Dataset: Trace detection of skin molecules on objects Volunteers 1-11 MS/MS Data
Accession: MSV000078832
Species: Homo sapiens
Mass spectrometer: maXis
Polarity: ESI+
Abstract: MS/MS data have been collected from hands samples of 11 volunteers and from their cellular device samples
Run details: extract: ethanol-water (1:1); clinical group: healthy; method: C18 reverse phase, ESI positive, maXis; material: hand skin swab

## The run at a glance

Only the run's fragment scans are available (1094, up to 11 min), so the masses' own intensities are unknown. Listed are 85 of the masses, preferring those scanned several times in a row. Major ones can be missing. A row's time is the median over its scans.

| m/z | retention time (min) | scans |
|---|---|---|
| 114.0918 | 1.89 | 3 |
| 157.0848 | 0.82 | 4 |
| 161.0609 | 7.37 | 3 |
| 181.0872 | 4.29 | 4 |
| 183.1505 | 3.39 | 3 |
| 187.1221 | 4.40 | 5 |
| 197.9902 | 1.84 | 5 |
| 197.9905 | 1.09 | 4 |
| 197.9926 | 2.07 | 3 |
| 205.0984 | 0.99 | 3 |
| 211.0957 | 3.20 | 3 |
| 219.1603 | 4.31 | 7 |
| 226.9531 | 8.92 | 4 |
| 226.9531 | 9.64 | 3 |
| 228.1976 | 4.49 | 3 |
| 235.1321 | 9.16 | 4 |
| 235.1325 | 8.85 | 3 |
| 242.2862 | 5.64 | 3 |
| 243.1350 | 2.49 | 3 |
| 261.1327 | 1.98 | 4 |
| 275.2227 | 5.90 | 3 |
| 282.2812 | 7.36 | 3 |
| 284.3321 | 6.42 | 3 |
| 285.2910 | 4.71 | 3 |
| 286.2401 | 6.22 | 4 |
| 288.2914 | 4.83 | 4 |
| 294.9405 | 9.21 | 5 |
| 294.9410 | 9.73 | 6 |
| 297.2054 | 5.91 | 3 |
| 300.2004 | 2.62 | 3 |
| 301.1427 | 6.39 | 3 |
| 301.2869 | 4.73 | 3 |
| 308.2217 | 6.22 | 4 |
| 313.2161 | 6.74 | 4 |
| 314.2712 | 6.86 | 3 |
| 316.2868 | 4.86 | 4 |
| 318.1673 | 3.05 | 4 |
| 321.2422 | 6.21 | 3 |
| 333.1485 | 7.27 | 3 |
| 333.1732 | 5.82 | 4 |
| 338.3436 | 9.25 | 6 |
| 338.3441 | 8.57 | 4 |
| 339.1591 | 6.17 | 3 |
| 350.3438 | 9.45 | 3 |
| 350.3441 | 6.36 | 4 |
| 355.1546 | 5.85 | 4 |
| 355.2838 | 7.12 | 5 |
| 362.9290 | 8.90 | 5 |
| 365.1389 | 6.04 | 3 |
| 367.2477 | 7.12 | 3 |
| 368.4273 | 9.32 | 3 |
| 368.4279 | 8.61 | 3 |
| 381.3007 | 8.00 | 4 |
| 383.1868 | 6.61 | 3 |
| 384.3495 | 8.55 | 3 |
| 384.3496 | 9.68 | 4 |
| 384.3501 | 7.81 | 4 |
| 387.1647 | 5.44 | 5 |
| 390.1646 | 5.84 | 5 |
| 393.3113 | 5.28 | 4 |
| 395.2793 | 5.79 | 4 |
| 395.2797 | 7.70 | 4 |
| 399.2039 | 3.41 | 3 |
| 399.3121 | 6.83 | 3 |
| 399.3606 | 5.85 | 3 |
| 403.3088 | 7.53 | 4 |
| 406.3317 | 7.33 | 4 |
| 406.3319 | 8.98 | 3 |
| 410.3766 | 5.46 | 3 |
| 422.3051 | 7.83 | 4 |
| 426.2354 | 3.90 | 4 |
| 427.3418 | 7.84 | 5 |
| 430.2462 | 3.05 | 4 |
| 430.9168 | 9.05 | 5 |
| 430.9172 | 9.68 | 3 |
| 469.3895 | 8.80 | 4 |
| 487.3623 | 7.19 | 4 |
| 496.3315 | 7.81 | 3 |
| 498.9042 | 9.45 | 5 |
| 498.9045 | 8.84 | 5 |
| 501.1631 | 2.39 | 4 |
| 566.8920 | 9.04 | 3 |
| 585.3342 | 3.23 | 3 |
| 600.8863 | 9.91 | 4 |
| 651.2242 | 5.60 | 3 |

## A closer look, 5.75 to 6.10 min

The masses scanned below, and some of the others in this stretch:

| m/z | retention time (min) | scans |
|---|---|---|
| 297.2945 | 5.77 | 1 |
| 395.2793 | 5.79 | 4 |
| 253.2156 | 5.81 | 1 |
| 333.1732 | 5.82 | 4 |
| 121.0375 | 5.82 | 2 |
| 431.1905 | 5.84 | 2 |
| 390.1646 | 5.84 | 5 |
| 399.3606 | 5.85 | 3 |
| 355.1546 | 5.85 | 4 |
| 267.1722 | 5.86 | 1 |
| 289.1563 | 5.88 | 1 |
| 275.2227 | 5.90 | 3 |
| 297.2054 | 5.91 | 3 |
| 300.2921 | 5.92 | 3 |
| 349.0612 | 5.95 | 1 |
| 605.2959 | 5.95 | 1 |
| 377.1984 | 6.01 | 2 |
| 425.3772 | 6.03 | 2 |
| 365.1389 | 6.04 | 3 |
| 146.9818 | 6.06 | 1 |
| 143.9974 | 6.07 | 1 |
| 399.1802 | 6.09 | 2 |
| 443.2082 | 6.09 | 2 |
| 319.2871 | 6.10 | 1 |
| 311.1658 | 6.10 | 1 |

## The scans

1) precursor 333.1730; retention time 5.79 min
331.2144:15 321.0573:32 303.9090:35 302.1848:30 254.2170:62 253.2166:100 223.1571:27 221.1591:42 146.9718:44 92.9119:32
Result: Best ion formula, uncertain: C14H30NaO5S+. Some main peaks are unassigned, so the spectrum may be mixed.

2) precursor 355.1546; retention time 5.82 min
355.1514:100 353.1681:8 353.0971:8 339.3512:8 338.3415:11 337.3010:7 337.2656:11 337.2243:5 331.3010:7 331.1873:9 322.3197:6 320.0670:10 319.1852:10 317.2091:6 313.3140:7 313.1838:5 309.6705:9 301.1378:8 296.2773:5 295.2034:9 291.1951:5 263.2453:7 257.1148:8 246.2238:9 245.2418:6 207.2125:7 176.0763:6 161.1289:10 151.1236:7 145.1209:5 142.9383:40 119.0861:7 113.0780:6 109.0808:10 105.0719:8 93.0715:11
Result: Low-mass fragments fit 151.1236 C9H15N2+, 119.0861 C9H11+. Formula: undetermined. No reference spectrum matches.

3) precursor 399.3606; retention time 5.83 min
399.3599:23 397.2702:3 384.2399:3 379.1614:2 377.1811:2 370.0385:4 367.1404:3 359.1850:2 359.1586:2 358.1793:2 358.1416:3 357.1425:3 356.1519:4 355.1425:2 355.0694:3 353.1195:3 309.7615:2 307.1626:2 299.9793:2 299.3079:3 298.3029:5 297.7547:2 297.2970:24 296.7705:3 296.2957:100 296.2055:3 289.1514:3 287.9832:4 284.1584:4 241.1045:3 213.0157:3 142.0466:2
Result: Likely pendecamaine, CCCCCCCCCCCCCCCC(=O)NCCC[N+](C)(C)CC(=O)[O-] or a close isomer (C23H46N2O3, [M+H]+). This scan alone may not settle the call. Estimated probability 0.75.

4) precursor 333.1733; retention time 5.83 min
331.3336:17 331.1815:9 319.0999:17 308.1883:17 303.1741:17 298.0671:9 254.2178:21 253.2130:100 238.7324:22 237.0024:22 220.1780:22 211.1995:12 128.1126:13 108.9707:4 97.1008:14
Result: Neutral losses: SO3 to 253.2130. Best ion formula, uncertain: C14H30NaO5S+. This scan alone may not settle the call.

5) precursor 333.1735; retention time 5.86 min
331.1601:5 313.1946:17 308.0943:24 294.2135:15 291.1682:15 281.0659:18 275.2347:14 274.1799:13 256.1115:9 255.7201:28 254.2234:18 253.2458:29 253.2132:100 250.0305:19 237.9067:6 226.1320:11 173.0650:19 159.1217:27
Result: Neutral losses: SO3 to 253.2132. Best ion formula, uncertain: C14H30NaO5S+. This scan alone may not settle the call. Some main peaks are unassigned, so the spectrum may be mixed.

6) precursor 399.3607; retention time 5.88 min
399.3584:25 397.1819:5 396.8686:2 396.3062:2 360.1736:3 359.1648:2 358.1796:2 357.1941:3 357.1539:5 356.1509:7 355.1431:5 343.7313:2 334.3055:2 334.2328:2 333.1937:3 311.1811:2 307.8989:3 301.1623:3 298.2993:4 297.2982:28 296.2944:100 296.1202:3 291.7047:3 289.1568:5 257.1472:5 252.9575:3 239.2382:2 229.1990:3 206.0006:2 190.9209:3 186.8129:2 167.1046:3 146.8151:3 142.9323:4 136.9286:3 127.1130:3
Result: Likely formula C23H46N2O3 ([M+H]+, ion C23H47N2O3+). Estimated probability 0.87. Likely class: Carboxylic acids and derivatives.
Ranked candidates for C23H46N2O3 [M+H]+: pendecamaine, CCCCCCCCCCCCCCCC(=O)NCCC[N+](C)(C)CC(=O)[O-] (0.50); none of these (0.50)

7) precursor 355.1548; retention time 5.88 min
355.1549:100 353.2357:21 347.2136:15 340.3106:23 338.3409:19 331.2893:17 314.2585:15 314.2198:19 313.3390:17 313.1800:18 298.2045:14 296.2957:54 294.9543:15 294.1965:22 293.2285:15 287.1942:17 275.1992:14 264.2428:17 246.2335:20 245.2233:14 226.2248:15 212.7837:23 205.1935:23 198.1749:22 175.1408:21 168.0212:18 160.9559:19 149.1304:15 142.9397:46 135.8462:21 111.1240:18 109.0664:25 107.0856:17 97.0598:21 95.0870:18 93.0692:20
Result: Low-mass fragments fit 107.0856 C8H11+, 93.0692 C7H9+. Formula: undetermined. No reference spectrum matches.

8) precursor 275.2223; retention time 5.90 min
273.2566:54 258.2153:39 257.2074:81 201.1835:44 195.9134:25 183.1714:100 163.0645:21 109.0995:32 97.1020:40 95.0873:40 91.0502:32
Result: The ion is C15H31O4+. This scan alone may not settle the call. Some main peaks are unassigned, so the spectrum may be mixed.

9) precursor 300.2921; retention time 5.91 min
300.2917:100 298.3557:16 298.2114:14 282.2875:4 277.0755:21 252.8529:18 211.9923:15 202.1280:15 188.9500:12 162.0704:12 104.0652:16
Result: The ion is C18H38NO2+. Some main peaks are unassigned, so the spectrum may be mixed.

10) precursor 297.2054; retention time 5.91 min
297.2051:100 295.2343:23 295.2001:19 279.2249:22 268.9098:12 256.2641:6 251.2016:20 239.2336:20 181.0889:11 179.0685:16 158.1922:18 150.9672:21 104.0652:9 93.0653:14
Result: The ion is C15H30NaO4+. This ion alone may not settle the call.

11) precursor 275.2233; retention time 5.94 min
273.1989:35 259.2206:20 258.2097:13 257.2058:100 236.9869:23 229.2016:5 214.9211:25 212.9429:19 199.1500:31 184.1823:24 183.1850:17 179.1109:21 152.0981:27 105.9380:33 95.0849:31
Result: Best ion formula, uncertain: C15H31O4+. Some main peaks are unassigned, so the spectrum may be mixed.

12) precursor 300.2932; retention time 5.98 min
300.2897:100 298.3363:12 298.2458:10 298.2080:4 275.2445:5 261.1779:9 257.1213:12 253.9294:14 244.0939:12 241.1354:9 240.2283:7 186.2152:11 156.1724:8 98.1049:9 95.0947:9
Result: Best ion formula, uncertain: C18H38NO2+. This scan alone may not settle the call.

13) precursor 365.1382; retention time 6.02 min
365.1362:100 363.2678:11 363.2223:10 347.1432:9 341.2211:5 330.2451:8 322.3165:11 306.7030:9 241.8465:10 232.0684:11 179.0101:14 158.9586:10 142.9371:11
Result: Best ion formula, uncertain: C20H22NaO5+. This ion alone may not settle the call.

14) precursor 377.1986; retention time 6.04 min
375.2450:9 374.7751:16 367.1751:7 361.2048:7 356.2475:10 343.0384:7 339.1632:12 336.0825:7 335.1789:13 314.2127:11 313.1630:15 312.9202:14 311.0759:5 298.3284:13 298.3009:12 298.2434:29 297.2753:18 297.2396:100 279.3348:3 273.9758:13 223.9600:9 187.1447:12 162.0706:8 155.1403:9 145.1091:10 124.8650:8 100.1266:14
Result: Neutral losses: SO3 to 297.2396. Best ion formula, uncertain: C16H34NaO6S+.

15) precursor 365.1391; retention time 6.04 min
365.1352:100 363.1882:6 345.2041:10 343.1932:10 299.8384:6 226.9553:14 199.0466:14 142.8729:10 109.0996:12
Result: Best ion formula, uncertain: C20H22NaO5+. This ion alone may not settle the call.

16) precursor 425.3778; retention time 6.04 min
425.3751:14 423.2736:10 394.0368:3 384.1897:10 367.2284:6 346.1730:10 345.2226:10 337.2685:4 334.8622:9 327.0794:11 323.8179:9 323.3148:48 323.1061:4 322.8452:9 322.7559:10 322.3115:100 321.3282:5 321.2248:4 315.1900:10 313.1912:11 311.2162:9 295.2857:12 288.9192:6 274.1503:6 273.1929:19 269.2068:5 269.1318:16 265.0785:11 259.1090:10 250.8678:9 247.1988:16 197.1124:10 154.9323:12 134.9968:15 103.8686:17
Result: Assigned ions: 322.3115 C21H40NO+, 321.3282 C21H41N2+. Likely formula C25H48N2O3 ([M+H]+, ion C25H49N2O3+). Some main peaks are unassigned, so the spectrum may be mixed.

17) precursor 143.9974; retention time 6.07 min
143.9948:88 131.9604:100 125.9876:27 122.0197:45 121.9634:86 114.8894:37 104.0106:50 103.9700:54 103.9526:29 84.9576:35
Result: Likely inorganic or metal-containing ion. Estimated probability 0.80.

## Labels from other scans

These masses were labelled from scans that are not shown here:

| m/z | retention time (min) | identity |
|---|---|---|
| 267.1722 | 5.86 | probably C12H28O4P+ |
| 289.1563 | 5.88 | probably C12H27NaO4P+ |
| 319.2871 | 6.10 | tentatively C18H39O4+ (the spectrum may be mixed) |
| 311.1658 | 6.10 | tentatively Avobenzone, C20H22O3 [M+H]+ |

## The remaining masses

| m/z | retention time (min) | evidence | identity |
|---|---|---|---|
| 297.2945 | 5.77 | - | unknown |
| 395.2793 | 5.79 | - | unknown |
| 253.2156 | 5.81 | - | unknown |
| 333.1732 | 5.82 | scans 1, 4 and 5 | tentatively C14H30NaO5S+ (the spectrum may be mixed) |
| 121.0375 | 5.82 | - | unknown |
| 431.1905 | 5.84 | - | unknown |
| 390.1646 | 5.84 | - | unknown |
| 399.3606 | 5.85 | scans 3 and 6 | likely pendecamaine or an isomer, C23H46N2O3 [M+H]+, usually a lab contaminant |
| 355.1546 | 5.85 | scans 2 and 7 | unknown |
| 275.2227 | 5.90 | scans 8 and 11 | probably C15H31O4+ (the spectrum may be mixed) |
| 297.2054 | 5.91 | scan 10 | probably C15H30NaO4+ |
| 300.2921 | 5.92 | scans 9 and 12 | probably C18H38NO2+ (the spectrum may be mixed) |
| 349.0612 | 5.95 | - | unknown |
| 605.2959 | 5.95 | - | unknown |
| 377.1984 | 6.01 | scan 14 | tentatively C16H34NaO6S+ |
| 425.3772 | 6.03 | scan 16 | probably C25H48N2O3 [M+H]+ (the spectrum may be mixed) |
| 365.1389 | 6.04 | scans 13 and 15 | tentatively C20H22NaO5+ |
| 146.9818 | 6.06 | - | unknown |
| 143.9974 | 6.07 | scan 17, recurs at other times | probably an inorganic or metal-containing ion (perhaps background, or a peak's tail) |
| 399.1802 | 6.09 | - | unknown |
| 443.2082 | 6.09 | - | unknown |